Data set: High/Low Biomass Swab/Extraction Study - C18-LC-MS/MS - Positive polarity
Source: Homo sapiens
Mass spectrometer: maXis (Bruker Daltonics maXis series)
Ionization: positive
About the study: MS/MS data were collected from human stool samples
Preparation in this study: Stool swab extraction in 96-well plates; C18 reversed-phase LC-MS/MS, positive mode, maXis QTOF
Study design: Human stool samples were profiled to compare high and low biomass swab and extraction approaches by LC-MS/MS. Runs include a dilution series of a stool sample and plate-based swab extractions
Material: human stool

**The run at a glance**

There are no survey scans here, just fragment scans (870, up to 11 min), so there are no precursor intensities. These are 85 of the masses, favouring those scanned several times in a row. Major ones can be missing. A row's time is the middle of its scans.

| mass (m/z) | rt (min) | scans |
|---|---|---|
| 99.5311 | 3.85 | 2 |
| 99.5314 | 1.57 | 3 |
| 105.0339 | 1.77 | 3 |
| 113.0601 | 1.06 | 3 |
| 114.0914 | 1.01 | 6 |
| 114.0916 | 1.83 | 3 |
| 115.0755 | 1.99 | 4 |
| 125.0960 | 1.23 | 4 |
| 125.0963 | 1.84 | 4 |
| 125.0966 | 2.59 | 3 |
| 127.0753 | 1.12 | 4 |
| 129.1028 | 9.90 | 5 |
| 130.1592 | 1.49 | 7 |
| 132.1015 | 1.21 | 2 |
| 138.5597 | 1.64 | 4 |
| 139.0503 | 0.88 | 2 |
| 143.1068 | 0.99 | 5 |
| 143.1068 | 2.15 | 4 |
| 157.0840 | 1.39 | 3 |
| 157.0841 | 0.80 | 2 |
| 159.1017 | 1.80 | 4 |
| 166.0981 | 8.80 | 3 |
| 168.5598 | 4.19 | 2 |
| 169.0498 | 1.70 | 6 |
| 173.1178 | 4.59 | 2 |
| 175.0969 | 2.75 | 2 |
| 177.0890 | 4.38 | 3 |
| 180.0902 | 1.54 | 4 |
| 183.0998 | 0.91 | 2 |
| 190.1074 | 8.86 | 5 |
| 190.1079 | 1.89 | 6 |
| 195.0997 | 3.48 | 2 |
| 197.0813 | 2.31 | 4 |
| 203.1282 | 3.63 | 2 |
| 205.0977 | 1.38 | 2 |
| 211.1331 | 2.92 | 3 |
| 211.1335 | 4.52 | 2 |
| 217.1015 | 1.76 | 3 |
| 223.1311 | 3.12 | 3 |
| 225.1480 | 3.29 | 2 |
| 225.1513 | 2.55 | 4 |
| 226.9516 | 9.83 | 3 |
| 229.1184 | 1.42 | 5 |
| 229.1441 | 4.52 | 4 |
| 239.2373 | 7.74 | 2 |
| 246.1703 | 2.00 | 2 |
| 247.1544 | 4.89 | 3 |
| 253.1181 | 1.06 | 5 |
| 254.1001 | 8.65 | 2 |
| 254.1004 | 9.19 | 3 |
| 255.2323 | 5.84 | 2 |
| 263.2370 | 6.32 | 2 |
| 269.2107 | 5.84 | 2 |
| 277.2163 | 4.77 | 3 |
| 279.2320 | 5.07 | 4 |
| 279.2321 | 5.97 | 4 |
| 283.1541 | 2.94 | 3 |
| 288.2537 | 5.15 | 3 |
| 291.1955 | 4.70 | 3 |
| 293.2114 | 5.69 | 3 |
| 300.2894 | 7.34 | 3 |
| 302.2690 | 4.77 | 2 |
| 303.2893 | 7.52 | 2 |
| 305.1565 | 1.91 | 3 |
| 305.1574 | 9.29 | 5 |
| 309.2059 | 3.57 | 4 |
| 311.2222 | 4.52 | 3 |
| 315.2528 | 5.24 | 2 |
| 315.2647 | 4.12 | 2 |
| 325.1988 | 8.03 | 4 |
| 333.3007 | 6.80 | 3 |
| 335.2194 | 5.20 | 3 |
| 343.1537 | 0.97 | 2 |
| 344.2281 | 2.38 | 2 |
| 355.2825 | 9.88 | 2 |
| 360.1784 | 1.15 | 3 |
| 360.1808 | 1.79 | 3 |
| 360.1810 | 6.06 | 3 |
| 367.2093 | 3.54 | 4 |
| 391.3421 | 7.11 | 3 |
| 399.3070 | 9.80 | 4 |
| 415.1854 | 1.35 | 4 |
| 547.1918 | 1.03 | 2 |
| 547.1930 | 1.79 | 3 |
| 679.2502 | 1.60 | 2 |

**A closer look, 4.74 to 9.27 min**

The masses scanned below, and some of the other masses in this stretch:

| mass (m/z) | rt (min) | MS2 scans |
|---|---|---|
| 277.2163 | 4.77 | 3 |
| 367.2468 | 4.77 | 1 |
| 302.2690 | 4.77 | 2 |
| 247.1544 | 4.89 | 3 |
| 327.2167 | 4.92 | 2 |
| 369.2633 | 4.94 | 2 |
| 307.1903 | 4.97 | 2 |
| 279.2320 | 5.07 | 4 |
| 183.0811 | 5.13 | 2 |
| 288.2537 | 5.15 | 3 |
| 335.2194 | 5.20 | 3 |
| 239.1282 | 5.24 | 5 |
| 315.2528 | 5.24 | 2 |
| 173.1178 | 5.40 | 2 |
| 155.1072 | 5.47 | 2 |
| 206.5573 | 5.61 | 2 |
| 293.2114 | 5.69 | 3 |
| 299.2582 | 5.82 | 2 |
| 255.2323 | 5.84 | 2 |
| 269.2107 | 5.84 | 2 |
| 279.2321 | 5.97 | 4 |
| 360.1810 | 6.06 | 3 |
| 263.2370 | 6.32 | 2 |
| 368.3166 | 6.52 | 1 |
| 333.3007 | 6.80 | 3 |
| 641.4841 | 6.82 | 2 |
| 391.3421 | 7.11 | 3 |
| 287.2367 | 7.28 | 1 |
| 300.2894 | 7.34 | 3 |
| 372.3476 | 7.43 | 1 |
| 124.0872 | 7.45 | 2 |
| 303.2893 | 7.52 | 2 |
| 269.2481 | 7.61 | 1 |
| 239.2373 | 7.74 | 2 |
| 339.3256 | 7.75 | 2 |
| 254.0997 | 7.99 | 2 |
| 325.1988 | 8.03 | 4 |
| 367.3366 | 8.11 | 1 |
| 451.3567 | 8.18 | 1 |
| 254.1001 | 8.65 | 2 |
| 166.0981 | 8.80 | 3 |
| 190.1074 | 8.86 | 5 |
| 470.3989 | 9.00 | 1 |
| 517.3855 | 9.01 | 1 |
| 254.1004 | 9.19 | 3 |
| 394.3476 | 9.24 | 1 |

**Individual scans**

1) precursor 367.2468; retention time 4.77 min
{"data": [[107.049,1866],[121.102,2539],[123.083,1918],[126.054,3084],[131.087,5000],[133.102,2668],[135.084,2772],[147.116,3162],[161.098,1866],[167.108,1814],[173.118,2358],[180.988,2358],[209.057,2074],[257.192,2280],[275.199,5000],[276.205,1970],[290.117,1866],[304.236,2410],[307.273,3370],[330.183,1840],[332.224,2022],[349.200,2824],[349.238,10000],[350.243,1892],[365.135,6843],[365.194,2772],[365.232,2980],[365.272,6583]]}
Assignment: Low-mass fragments fit 133.102 C10H13+, 121.102 C9H13+. Formula: undetermined. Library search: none.

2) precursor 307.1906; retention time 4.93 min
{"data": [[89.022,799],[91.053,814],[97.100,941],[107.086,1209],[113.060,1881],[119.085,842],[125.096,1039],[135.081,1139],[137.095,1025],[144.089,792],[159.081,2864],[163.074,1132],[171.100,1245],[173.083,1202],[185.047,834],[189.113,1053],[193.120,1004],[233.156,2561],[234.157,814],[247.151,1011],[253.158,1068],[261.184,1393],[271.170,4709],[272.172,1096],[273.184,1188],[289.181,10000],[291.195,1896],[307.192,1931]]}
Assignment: Ion formula probably C18H27O4+. (p = 0.89).
Fragment ions: 89.022: C3H5O3+ | 91.053: C7H7+ | 97.100: C7H13+ | 107.086: C8H11+ | 113.060: C6H9O2+ loss of C12H18O2 | 119.085: C9H11+ loss of C9H16O4 | 125.096: C8H13O+ loss of C10H14O3 | 135.081: C9H11O+ loss of C9H16O3 | 137.095: C9H13O+ loss of C9H14O3 | 159.081: C11H11O+ loss of C7H16O3 | 163.074: C10H11O2+ loss of C8H16O2 | 189.113: C9H17O4+ loss of C9H10 | 233.156: C15H21O2+ loss of C3H6O2 | 253.158: C18H21O+ loss of 3 H2O | 261.184: C17H25O2+ loss of CH2O2 | 271.170: C18H23O2+ loss of 2 H2O | 289.181: C18H25O3+ loss of H2O | 307.192: C18H27O4+ (precursor)

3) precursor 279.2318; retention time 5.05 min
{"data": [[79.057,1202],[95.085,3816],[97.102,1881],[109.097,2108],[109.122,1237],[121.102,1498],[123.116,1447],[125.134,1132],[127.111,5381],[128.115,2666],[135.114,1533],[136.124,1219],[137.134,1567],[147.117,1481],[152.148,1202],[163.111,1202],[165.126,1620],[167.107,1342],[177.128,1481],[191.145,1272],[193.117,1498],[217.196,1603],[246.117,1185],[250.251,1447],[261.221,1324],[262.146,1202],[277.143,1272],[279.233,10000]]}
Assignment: Composition C18H31O2+; not identified further. (p = 0.90).
Fragment ions: 95.085: C7H11+ loss of C11H20O2 | 97.102: C7H13+ loss of C11H18O2 | 121.102: C9H13+ loss of C9H18O2 | 123.116: C9H15+ loss of C9H16O2 | 125.134: C9H17+ loss of C9H14O2 | 127.111: C8H15O+ loss of C10H16O | 137.134: C10H17+ loss of C8H14O2 | 147.117: C11H15+ loss of C7H16O2 | 163.111: C11H15O+ loss of C7H16O | 167.107: C10H15O2+ loss of C8H16 | 177.128: C12H17O+ loss of C6H14O | 191.145: C13H19O+ loss of C5H12O | 217.196: C16H25+ loss of C2H6O2 | 261.221: C18H29O+ loss of H2O | 279.233: C18H31O2+ (precursor)

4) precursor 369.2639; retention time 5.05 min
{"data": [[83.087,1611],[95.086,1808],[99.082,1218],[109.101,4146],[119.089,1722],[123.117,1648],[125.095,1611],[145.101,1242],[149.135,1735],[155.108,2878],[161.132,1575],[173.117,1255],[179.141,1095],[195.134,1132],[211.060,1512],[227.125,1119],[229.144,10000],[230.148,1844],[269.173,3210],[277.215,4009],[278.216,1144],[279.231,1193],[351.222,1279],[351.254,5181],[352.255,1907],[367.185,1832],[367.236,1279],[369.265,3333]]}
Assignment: Ion formula probably C21H37O5+. (p = 0.80).
Fragment ions: 83.087: C6H11+ | 95.086: C7H11+ | 99.082: C6H11O+ | 109.101: C8H13+ | 123.117: C9H15+ | 125.095: C8H13O+ | 145.101: C11H13+ | 155.108: C9H15O2+ | 161.132: C12H17+ | 173.117: C9H17O3+ loss of C12H20O2 | 229.144: C12H21O4+ loss of C9H16O | 269.173: C15H25O4+ loss of C6H12O | 277.215: C18H29O2+ loss of C3H8O3 | 279.231: C18H31O2+ loss of C3H6O3 | 351.254: C21H35O4+ loss of H2O | 369.265: C21H37O5+ (precursor)

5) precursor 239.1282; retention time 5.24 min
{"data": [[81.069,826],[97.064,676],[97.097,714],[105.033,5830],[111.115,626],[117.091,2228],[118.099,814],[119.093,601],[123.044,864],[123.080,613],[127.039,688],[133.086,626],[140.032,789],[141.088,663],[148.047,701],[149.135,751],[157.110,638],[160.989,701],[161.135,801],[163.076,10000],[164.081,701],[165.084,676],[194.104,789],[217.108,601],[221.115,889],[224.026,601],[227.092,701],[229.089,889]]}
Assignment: Ion C13H19O4+, likely [M+H]+ of C13H18O4; structure open. (p = 0.93). Class: Benzene and substituted derivatives.
Structure candidates for C13H18O4 [M+H]+, most likely first: 38% 1-(2-hydroxypropoxy)propan-2-yl benzoate, CC(O)COCC(C)OC(=O)c1ccccc1 | 7% 1-(1-hydroxypropan-2-yloxy)propan-2-yl benzoate, CC(CO)OCC(C)OC(=O)c1ccccc1 | 55% none of these
Fragment ions: 81.069: C6H9+ loss of C7H10O4 | 97.064: C6H9O+ loss of C7H10O3 | 105.033: C7H5O+ loss of C6H14O3 | 117.091: C6H13O2+ loss of C7H6O2 | 123.044: C7H7O2+ loss of C6H12O2 | 123.080: C8H11O+ loss of C5H8O3 | 127.039: C6H7O3+ loss of C7H12O | 133.086: C6H13O3+ loss of C7H6O | 163.076: C10H11O2+ loss of C3H8O2

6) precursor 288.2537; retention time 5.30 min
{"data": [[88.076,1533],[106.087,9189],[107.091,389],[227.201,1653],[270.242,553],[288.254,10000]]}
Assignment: [M+H]+ of C16H33NO3: Lauryl diethanolamide, CCCCCCCCCCCC(=O)N(CCO)CCO, or an isomer much like it. (p = 0.98).
Structure candidates for C16H33NO3 [M+H]+, most likely first: 16% Lauryl diethanolamide, CCCCCCCCCCCC(=O)N(CCO)CCO | 84% none of these
Fragment ions: 88.076: C4H10NO+ | 106.087: C4H12NO2+ loss of C12H22O | 227.201: C14H27O2+ loss of C2H7NO | 270.242: C16H32NO2+ loss of H2O | 288.254: C16H34NO3+ (precursor)

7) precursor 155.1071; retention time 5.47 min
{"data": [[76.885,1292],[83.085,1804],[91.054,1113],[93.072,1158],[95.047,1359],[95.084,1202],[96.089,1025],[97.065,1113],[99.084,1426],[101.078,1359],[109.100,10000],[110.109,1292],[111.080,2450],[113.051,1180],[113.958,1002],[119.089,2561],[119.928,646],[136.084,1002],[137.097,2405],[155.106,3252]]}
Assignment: Composition C9H15O2+; not identified further. (p = 0.99).
Fragment ions: 83.085: C6H11+ loss of C3H4O2 | 91.054: C7H7+ | 97.065: C6H9O+ loss of C3H6O | 109.100: C8H13+ loss of CH2O2 | 111.080: C7H11O+ loss of C2H4O | 137.097: C9H13O+ loss of H2O | 155.106: C9H15O2+ (precursor)

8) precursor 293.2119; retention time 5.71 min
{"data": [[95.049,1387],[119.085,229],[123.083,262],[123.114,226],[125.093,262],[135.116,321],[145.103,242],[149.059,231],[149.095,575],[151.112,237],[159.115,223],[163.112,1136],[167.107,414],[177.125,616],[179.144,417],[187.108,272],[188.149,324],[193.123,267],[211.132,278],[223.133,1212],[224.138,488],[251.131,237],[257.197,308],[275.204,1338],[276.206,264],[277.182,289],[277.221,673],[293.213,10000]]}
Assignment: Composition C18H29O3+; not identified further. (p = 0.96).
Fragment ions: 95.049: C6H7O+ loss of C12H22O2 | 119.085: C9H11+ loss of C9H18O3 | 135.116: C10H15+ loss of C8H14O3 | 149.059: C9H9O2+ loss of C9H20O | 149.095: C10H13O+ loss of C8H16O2 | 151.112: C10H15O+ loss of C8H14O2 | 159.115: C12H15+ loss of C6H14O3 | 163.112: C11H15O+ loss of C7H14O2 | 167.107: C10H15O2+ loss of C8H14O | 179.144: C12H19O+ loss of C6H10O2 | 193.123: C12H17O2+ loss of C6H12O | 211.132: C12H19O3+ loss of C6H10 | 223.133: C13H19O3+ loss of C5H10 | 277.182: C17H25O3+ loss of CH4 | 293.213: C18H29O3+ (precursor)

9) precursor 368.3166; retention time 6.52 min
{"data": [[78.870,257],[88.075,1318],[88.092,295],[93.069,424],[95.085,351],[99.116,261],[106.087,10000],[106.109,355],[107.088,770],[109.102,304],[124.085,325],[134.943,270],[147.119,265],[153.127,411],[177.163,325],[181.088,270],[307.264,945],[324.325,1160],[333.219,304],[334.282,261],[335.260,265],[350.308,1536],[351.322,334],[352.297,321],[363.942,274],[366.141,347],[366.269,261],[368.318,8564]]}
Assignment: Probably FA 18:2 amide of diethanolamine, C22H41NO3, as [M+H]+. (p = 0.75).
Fragment ions: 88.075: C4H10NO+ | 93.069: C7H9+ | 106.087: C4H12NO2+ | 153.127: C10H17O+ | 307.264: C20H35O2+ loss of C2H7NO | 324.325: C21H42NO+ loss of CO2 | 350.308: C22H40NO2+ loss of H2O | 368.318: C22H42NO3+ (precursor)

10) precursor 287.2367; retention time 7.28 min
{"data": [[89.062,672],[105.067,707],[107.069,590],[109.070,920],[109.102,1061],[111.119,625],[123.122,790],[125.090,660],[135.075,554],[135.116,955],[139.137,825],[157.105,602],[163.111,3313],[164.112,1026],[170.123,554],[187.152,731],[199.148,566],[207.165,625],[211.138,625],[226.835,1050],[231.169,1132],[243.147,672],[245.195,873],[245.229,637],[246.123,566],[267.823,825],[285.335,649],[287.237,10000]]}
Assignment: Ion formula probably C20H31O+.

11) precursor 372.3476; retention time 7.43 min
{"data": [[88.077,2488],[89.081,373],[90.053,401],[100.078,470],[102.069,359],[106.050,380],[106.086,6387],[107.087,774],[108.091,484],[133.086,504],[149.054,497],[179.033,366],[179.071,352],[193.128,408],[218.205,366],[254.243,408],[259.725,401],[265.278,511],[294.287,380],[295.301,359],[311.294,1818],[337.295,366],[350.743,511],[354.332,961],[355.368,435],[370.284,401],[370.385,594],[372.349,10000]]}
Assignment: Ion C22H46NO3+, likely [M+H]+ of C22H45NO3; structure open. (p = 0.82). Class: Fatty Acyls.
Structure candidates for C22H45NO3 [M+H]+, most likely first: 45% N,N-bis(2-hydroxyethyl)octadecanamide, CCCCCCCCCCCCCCCCCC(=O)N(CCO)CCO | 55% none of these
Fragment ions: 88.077: C4H10NO+ | 106.050: C3H8NO3+ | 106.086: C4H12NO2+ | 295.301: C20H39O+ loss of C2H7NO2 | 311.294: C20H39O2+ loss of C2H7NO | 372.349: C22H46NO3+ (precursor)

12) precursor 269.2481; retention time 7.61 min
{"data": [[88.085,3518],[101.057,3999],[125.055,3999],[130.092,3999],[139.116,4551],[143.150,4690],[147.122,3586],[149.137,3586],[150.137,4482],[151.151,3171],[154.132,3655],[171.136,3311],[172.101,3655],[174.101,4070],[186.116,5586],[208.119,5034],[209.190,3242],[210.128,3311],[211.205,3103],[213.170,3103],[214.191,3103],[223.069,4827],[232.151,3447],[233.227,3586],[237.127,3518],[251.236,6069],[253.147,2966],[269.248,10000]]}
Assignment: Ion formula probably C17H33O2+. Much of the strong signal is not assigned to this ion.

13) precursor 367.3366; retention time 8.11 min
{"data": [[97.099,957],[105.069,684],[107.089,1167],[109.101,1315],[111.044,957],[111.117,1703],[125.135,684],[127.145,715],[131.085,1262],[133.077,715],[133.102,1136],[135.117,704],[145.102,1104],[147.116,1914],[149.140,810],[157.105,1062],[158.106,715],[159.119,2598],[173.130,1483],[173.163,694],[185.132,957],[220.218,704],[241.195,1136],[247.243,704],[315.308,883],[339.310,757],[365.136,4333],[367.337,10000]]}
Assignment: Ion formula probably C27H43+.

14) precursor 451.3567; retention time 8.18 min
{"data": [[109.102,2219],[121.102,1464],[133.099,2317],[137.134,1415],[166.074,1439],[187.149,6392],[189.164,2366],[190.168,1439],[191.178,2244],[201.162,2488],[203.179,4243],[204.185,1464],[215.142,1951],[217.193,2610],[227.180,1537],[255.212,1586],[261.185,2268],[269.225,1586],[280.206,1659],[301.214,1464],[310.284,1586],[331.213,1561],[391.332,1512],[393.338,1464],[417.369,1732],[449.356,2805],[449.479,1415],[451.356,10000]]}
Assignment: Ion formula probably C31H47O2+.

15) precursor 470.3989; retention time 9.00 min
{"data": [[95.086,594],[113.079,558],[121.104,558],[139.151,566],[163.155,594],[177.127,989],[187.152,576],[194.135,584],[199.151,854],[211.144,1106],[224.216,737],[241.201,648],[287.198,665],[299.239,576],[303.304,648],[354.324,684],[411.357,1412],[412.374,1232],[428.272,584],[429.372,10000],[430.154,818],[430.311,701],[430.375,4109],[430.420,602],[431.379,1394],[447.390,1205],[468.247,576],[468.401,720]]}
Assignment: Low-mass fragments fit 163.155 C6H19N4O+, 95.086 C7H11+. Formula: undetermined. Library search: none.

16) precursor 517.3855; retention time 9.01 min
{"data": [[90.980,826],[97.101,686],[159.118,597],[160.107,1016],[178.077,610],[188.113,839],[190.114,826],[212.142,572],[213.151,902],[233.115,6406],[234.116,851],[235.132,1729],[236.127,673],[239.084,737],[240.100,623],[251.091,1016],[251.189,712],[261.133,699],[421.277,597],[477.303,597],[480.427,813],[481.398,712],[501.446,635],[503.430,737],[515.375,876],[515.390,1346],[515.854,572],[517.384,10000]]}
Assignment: Low-mass fragments fit 160.107 C6H14N3O2+, 159.118 C12H15+, 97.101 C7H13+. Formula: undetermined. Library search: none.

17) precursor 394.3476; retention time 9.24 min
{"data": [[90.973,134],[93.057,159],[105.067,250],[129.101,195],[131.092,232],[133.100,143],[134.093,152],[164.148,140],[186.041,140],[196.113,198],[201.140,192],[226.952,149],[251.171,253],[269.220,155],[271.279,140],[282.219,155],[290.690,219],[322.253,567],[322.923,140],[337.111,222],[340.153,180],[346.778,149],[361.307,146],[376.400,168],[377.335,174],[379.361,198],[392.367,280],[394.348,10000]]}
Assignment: Ion formula probably C28H44N+.

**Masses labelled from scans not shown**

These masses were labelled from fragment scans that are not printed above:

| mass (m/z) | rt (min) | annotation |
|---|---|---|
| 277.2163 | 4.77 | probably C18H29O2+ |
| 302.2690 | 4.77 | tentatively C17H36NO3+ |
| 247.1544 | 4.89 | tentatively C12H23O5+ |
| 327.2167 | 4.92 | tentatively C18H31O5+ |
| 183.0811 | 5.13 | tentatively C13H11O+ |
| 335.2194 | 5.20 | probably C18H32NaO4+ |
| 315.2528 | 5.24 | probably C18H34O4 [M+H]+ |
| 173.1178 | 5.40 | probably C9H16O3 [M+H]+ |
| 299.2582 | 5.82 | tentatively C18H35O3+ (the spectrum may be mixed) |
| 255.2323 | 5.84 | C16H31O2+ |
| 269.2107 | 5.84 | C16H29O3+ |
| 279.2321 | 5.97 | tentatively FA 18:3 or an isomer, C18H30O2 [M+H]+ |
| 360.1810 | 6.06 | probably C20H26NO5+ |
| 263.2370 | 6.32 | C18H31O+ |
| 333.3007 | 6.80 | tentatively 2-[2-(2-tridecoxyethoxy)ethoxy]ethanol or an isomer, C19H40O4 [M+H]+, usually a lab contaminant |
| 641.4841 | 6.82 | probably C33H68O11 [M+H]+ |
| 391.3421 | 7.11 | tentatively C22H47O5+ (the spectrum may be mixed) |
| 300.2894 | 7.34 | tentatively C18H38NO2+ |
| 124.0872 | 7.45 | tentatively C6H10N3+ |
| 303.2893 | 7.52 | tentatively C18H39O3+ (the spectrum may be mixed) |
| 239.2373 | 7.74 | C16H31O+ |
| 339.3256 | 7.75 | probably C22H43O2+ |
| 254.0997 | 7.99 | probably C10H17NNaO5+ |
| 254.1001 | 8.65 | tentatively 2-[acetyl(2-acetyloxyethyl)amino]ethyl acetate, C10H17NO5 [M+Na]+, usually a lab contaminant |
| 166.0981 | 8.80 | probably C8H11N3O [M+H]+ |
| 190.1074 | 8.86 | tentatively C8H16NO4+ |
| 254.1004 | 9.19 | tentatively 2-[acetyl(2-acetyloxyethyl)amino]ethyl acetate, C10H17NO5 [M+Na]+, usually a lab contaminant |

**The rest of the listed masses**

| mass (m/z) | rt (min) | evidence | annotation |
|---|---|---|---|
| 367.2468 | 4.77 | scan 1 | no label |
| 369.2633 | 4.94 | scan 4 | tentatively C21H37O5+ |
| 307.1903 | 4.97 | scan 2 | tentatively C18H27O4+ |
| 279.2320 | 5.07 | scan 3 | C18H31O2+ |
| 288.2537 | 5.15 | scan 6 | Lauryl diethanolamide or an isomer, C16H33NO3 [M+H]+, usually a lab contaminant |
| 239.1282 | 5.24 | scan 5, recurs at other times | probably C13H18O4 [M+H]+ (perhaps background, or a peak's tail) |
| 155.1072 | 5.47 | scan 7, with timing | probably [M+H-H2O]+ of the molecule that gives 173.1178 (C9H16O3) |
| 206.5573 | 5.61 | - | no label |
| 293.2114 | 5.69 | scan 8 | C18H29O3+ |
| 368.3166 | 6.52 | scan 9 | likely FA 18:2 amide of diethanolamine, C22H41NO3 [M+H]+, usually a lab contaminant |
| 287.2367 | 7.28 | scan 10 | tentatively C20H31O+ |
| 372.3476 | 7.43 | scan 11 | probably C22H45NO3 [M+H]+ |
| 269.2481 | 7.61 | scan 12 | tentatively C17H33O2+ (the spectrum may be mixed) |
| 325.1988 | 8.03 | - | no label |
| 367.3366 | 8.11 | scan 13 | tentatively C27H43+ |
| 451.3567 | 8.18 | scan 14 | tentatively C31H47O2+ |
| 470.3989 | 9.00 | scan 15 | no label |
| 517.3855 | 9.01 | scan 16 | no label |
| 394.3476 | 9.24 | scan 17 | tentatively C28H44N+ |

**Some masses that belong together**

- At 5.40 min, 2 masses probably come from one molecule, C9H16O3: 173.1178 [M+H]+ and 155.1072 [M+H-H2O]+.